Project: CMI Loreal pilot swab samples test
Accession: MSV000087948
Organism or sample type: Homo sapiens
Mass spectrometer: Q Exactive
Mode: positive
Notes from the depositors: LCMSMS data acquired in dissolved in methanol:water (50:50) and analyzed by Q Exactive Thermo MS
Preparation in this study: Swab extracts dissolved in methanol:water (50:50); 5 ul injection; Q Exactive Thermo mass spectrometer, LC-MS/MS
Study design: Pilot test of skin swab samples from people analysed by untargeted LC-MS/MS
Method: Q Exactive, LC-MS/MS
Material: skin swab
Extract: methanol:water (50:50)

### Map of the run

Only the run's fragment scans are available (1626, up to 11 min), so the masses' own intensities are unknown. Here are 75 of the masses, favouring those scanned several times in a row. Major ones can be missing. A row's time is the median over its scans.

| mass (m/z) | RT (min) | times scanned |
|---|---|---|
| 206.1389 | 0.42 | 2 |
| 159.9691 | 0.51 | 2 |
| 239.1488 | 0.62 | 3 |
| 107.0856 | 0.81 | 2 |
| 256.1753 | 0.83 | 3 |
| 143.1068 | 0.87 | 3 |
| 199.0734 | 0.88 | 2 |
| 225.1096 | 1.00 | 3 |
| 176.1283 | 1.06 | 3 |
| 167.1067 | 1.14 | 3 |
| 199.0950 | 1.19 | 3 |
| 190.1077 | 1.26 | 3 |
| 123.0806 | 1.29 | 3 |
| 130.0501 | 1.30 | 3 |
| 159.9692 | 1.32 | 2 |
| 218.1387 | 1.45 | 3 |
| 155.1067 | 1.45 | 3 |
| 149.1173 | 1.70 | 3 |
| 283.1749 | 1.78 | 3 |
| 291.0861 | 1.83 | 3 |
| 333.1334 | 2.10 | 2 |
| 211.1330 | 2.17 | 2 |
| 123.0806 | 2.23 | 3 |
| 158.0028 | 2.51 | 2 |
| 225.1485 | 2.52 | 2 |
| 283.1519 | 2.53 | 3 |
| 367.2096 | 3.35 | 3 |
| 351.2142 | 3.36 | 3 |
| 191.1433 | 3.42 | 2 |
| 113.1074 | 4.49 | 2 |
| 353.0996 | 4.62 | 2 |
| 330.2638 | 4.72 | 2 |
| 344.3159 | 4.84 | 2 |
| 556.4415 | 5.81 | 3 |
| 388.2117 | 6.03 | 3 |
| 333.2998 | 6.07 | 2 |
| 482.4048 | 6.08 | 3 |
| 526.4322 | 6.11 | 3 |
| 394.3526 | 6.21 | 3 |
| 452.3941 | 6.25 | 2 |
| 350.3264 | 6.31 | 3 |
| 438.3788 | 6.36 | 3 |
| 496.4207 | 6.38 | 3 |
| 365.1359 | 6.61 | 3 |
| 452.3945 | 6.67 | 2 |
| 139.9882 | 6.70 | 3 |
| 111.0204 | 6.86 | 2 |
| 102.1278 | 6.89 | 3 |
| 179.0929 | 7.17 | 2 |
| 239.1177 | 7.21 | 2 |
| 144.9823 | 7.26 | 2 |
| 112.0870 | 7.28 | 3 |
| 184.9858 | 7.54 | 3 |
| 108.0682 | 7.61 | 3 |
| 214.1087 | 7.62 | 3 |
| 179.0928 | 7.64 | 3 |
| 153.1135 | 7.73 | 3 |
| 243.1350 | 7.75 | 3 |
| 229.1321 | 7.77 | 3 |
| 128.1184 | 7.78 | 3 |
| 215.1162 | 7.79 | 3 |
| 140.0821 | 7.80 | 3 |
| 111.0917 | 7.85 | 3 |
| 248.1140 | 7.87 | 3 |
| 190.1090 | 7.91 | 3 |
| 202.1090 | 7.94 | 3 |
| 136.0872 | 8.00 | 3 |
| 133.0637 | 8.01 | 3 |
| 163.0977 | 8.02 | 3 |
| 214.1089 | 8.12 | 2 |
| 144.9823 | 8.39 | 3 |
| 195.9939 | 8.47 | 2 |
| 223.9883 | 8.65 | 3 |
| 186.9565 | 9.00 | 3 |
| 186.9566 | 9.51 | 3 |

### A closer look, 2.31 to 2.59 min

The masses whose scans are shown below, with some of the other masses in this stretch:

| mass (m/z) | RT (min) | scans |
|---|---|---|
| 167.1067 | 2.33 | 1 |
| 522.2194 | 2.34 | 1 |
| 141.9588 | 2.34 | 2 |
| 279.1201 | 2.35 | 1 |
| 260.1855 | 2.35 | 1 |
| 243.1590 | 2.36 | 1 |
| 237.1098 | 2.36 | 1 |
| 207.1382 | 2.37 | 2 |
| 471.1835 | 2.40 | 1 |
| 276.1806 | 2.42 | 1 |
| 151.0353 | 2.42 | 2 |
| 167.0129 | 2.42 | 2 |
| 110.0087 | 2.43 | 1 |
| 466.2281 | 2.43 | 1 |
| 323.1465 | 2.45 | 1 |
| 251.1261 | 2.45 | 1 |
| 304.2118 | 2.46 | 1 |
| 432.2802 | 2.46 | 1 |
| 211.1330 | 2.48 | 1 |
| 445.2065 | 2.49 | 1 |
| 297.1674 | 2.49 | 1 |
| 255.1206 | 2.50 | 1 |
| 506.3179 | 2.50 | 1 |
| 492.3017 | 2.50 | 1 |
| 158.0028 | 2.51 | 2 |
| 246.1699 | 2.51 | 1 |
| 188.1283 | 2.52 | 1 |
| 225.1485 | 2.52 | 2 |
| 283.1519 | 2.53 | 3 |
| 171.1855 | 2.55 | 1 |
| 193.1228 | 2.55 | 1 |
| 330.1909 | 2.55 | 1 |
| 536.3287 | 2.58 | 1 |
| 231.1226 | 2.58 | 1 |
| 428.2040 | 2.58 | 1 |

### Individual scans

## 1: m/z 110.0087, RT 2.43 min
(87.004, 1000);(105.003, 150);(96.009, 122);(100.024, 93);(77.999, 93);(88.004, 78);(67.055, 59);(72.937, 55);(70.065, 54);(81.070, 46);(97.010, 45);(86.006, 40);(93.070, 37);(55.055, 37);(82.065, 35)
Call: Likely magnesium adduct ion: MgC3H4NO2+. Estimated probability 0.94.

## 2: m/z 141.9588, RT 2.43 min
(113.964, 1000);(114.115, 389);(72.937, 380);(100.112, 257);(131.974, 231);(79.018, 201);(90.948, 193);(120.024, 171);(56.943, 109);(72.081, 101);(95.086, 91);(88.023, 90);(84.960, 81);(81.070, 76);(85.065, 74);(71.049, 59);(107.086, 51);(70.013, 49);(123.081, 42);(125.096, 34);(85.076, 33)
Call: Reads as inorganic or metal-containing ion. Estimated probability 0.80.

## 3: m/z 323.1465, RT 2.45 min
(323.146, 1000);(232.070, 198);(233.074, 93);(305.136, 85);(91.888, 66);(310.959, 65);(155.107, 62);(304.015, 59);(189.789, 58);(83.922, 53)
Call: Ion formula probably C15H24NaO6+.

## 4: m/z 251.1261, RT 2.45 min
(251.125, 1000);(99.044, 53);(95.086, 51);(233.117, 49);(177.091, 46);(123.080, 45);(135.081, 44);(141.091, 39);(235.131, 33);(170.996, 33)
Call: Ion formula probably C12H20NaO4+. This ion alone may not settle the call. Estimated probability 0.68.
Annotated peaks:
251.125 C12H20NaO4+ (precursor)
177.091 C11H13O2+
141.091 C8H13O2+
135.081 C9H11O+
123.080 C8H11O+
99.044 C5H7O2+
95.086 C7H11+

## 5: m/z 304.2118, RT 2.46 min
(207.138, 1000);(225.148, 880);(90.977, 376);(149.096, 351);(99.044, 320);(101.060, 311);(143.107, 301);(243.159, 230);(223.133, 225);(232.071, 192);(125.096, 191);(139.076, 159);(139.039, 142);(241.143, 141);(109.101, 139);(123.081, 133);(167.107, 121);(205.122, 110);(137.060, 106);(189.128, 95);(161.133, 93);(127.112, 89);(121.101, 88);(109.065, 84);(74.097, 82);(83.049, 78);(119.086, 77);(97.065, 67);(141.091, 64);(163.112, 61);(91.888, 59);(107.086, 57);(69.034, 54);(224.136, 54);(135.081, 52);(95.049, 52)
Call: C15H30NO5+; most likely C15H26O5 as [M+NH4]+. No structure assigned. Estimated probability 0.79.
Annotated peaks:
243.159 C13H23O4+ loss of C2H7NO
241.143 C13H21O4+
225.148 C13H21O3+
223.133 C13H19O3+
207.138 C13H19O2+
205.122 C13H17O2+
189.128 C13H17O+
167.107 C10H15O2+
163.112 C11H15O+
161.133 C12H17+
149.096 C10H13O+
143.107 C8H15O2+
141.091 C8H13O2+
139.076 C8H11O2+
139.039 C7H7O3+
137.060 C8H9O2+
135.081 C9H11O+
127.112 C8H15O+
125.096 C8H13O+
123.081 C8H11O+
121.101 C9H13+
119.086 C9H11+
109.101 C8H13+
109.065 C7H9O+
107.086 C8H11+
101.060 C5H9O2+
99.044 C5H7O2+
97.065 C6H9O+
95.049 C6H7O+
83.049 C5H7O+
69.034 C4H5O+

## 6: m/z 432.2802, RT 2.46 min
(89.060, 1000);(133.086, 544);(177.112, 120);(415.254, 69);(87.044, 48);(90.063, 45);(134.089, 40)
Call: Likely Nonaethylene glycol, OCCOCCOCCOCCOCCOCCOCCOCCOCCO (C18H38O10, [M+NH4]+). Estimated probability 0.87. Class: Organooxygen compounds.
Annotated peaks:
415.254 C18H39O10+ loss of NH3
177.112 C8H17O4+
133.086 C6H13O3+
89.060 C4H9O2+
87.044 C4H7O2+
Ranked candidates for C18H38O10 [M+NH4]+:
Nonaethylene glycol, OCCOCCOCCOCCOCCOCCOCCOCCOCCO: 87%
not listed: 13%

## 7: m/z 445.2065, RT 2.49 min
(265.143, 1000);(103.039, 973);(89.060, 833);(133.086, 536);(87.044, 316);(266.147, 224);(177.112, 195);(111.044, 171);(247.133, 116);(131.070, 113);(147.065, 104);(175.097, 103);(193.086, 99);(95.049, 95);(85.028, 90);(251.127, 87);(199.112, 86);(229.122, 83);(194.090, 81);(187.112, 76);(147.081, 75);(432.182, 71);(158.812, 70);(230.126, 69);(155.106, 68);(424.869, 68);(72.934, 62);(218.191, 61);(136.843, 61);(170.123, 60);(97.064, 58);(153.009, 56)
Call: [M+H]+ of C21H32O10; a weak lead is dihydrophaseic acid 4-O-glucoside, CC(C=CC1(O)C2(C)COC1(C)CC(OC1OC(CO)C(O)C(O)C1O)C2)=CC(=O)O or something close to it. Estimated probability 0.56.
Annotated peaks:
265.143 C15H21O4+
247.133 C15H19O3+
229.122 C15H17O2+
199.112 C14H15O+
193.086 C11H13O3+
187.112 C13H15O+
177.112 C8H17O4+
175.097 C8H15O4+
155.106 C9H15O2+
147.081 C10H11O+
147.065 C6H11O4+
133.086 C6H13O3+
131.070 C6H11O3+
111.044 C6H7O2+
103.039 C4H7O3+
97.064 C6H9O+
95.049 C6H7O+
89.060 C4H9O2+
87.044 C4H7O2+
85.028 C4H5O2+
Ranked candidates for C21H32O10 [M+H]+:
dihydrophaseic acid 4-O-glucoside, CC(C=CC1(O)C2(C)COC1(C)CC(OC1OC(CO)C(O)C(O)C1O)C2)=CC(=O)O: 26%
not listed: 74%

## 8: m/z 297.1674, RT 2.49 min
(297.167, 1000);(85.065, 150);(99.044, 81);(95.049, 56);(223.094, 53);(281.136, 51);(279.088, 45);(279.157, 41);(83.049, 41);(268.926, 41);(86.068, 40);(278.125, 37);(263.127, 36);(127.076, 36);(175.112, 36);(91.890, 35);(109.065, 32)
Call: Neutral losses: H2O to 279.157. Fragments with one fitting formula: 127.076 C7H11O2+, 99.044 C5H7O2+, 95.049 C6H7O+, 85.065 C5H9O+, 83.049 C5H7O+. Tentative formulas, best first: C14H26NaO5+, score 0.35.

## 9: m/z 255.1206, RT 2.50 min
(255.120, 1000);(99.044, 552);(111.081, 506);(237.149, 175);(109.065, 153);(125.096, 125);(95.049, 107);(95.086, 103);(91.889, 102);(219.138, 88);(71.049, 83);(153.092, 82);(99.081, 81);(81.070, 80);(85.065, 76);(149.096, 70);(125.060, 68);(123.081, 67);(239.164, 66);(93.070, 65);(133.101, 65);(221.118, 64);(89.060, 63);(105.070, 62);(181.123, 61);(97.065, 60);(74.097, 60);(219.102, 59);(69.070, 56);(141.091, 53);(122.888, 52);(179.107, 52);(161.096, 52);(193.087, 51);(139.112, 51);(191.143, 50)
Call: Fragments with one fitting formula: 161.096 C11H13O+, 141.091 C8H13O2+, 139.112 C9H15O+, 125.096 C8H13O+, 111.081 C7H11O+, 105.070 C8H9+, 99.081 C6H11O+, 99.044 C5H7O2+, 97.065 C6H9O+, 95.086 C7H11+, 93.070 C7H9+, 89.060 C4H9O2+, 85.065 C5H9O+, 81.070 C6H9+, 74.097 C4H12N+, 71.049 C4H7O+, 69.070 C5H9+.

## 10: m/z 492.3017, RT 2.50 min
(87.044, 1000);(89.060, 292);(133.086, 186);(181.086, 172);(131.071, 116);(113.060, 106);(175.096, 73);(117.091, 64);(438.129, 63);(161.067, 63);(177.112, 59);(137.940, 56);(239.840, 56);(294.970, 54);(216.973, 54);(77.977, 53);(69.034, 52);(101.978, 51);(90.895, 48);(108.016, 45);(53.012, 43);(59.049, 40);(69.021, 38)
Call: [M+NH4]+ of C20H42O12; a weak lead is OCCOCCOCCOCCOCCOOCCOCCOCCOCCOCCO or something close to it. Estimated probability 0.52. Class: Organooxygen compounds.
Annotated peaks:
181.086 C10H13O3+
177.112 C8H17O4+
175.096 C8H15O4+
133.086 C6H13O3+
131.071 C6H11O3+
117.091 C6H13O2+
113.060 C6H9O2+
89.060 C4H9O2+
87.044 C4H7O2+
69.034 C4H5O+
Ranked candidates for C20H42O12 [M+NH4]+:
OCCOCCOCCOCCOCCOOCCOCCOCCOCCOCCO: 19%
not listed: 81%

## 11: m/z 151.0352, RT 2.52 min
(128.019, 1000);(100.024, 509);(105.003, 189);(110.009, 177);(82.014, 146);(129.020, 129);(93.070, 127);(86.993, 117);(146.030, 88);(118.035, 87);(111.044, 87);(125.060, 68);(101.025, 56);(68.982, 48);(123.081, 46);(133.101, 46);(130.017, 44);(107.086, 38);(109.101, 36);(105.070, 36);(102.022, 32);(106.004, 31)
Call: Likely magnesium adduct ion: MgC5H7N2O2+. Estimated probability 0.79.

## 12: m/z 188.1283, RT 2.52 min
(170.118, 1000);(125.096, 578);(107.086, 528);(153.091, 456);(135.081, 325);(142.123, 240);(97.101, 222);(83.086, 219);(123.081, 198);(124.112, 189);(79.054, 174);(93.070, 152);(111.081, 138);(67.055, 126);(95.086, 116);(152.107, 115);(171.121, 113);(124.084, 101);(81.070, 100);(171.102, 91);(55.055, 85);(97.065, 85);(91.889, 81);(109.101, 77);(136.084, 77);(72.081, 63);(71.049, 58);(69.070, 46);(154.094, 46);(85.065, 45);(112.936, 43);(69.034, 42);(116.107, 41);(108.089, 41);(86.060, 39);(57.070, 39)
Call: Tentatively 9-amino-9-oxononanoic acid, NC(=O)CCCCCCCC(=O)O (C9H17NO3, [M+H]+). Estimated probability 0.51. Class: Fatty Acyls.
Annotated peaks:
171.102 C9H15O3+ loss of NH3
170.118 C9H16NO2+ loss of H2O
153.091 C9H13O2+ loss of H2O + NH3
152.107 C9H14NO+ loss of 2 H2O
142.123 C8H16NO+ loss of CH2O2
135.081 C9H11O+ loss of 2 H2O + NH3
125.096 C8H13O+ loss of CH5NO2
124.112 C8H14N+ loss of CH2O2 + H2O
123.081 C8H11O+
116.107 C6H14NO+ loss of C3H4O2
111.081 C7H11O+ loss of C2H7NO2
109.101 C8H13+ loss of CH5NO3
107.086 C8H11+
97.101 C7H13+ loss of C2H5NO3
97.065 C6H9O+ loss of C3H9NO2
95.086 C7H11+ loss of C2H7NO3
93.070 C7H9+
85.065 C5H9O+
83.086 C6H11+
81.070 C6H9+
79.054 C6H7+
72.081 C4H10N+
71.049 C4H7O+
69.070 C5H9+
69.034 C4H5O+
67.055 C5H7+
55.055 C4H7+
Ranked candidates for C9H17NO3 [M+H]+:
9-amino-9-oxononanoic acid, NC(=O)CCCCCCCC(=O)O: 51%
8-amino-7-oxononanoic acid, CC(N)C(=O)CCCCCC(=O)O: 7%
8-amino-2-methyl-8-oxooctanoic acid, CC(CCCCCC(N)=O)C(=O)O: 5%
not listed: 37%

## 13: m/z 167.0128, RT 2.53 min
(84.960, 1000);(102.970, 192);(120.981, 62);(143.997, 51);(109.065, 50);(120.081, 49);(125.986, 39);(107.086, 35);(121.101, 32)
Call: Reads as inorganic or metal-containing ion. Estimated probability 0.80.

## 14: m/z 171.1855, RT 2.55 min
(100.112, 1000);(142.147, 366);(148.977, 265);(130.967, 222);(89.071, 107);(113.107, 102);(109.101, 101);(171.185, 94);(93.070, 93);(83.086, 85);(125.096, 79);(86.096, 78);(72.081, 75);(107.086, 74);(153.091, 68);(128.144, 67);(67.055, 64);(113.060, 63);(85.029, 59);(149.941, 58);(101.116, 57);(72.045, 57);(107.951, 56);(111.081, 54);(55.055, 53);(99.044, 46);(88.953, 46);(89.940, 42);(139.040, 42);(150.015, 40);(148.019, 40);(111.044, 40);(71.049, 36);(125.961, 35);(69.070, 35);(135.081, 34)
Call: C10H23N2+; most likely C10H22N2 as [M+H]+. No structure assigned. Estimated probability 0.85.
Annotated peaks:
171.185 C10H23N2+ (precursor)
128.144 C8H18N+ loss of C2H5N
113.107 C6H13N2+ loss of C4H10
100.112 C6H14N+ loss of C4H9N
93.070 C7H9+
86.096 C5H12N+ loss of C5H11N
83.086 C6H11+ loss of C4H12N2
72.081 C4H10N+ loss of C6H13N
67.055 C5H7+
55.055 C4H7+

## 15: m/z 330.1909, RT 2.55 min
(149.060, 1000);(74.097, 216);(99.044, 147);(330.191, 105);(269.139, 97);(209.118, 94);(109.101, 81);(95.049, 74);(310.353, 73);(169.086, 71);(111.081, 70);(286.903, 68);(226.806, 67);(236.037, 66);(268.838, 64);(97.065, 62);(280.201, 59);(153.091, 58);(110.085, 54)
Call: Ion formula probably C16H28NO6+. Estimated probability 0.85.
Annotated peaks:
330.191 C16H28NO6+ (precursor)
269.139 C14H21O5+ loss of C2H7NO
209.118 C12H17O3+
169.086 C9H13O3+
153.091 C9H13O2+
149.060 C9H9O2+
111.081 C7H11O+
109.101 C8H13+
99.044 C5H7O2+
97.065 C6H9O+
95.049 C6H7O+
74.097 C4H12N+

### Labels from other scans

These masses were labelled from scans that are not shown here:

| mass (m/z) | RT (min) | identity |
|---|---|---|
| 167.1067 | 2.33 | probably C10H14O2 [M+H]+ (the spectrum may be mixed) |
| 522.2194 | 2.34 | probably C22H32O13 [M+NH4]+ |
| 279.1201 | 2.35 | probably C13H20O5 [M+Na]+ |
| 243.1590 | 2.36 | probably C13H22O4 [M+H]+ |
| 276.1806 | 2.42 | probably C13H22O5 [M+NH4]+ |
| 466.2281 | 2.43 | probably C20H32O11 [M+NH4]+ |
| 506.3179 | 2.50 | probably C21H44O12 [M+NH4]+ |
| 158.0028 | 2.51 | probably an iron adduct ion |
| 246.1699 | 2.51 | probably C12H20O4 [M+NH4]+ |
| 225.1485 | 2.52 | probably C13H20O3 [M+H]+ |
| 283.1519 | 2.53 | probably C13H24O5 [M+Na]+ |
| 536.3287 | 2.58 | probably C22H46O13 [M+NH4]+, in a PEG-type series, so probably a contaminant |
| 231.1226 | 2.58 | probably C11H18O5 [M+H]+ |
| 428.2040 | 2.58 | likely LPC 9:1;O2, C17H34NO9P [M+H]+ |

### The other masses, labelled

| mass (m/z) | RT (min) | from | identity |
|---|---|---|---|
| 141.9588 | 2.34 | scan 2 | probably an inorganic or metal-containing ion |
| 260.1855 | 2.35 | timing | probably [M+NH4]+ of the molecule that gives 243.1590 (C13H22O4) |
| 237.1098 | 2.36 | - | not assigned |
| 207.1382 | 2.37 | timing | probably [M+H-2H2O]+ of the molecule that gives 243.1590 (C13H22O4) |
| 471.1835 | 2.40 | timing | probably [M+Na]+ of the molecule that gives 466.2281 (C20H32O11) |
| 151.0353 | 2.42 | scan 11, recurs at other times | probably a magnesium adduct ion (perhaps background, or a peak's tail) |
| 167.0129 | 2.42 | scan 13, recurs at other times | probably an inorganic or metal-containing ion (perhaps background, or a peak's tail) |
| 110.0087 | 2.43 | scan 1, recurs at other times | probably a magnesium adduct ion (perhaps background, or a peak's tail) |
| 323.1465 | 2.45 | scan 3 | tentatively C15H24NaO6+ |
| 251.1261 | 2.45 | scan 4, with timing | probably [M+Na]+ of the molecule that gives 246.1699 (C12H20O4) |
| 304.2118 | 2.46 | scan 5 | probably C15H26O5 [M+NH4]+ |
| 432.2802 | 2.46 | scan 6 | likely Nonaethylene glycol, C18H38O10 [M+NH4]+, usually a lab contaminant |
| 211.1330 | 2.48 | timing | probably [M+H-H2O]+ of the molecule that gives 246.1699 (C12H20O4) |
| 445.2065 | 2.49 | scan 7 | tentatively dihydrophaseic acid 4-O-glucoside or an isomer, C21H32O10 [M+H]+ |
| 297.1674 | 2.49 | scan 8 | not assigned |
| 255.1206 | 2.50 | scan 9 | not assigned |
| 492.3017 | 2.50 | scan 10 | tentatively OCCOCCOCCOCCOCCOOCCOCCOCCOCCOCCO or an isomer, C20H42O12 [M+NH4]+, usually a lab contaminant |
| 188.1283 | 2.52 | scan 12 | tentatively 9-amino-9-oxononanoic acid, C9H17NO3 [M+H]+ |
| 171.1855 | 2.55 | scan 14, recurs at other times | probably C10H22N2 [M+H]+ (perhaps background, or a peak's tail) |
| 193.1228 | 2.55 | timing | probably [M+H-2H2O]+ of the molecule that gives 246.1699 (C12H20O4) |
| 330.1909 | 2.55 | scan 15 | tentatively C16H28NO6+ |

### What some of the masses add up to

- At 2.36 min, 3 masses probably come from one molecule, C13H22O4: 243.1590 [M+H]+, 260.1855 [M+NH4]+ and 207.1382 [M+H-2H2O]+.
- At 2.43 min, 2 masses probably come from one molecule, C20H32O11: 466.2281 [M+NH4]+ and 471.1835 [M+Na]+.
- At 2.51 min, 4 masses probably come from one molecule, C12H20O4: 246.1699 [M+NH4]+, 251.1261 [M+Na]+, 211.1330 [M+H-H2O]+ and 193.1228 [M+H-2H2O]+.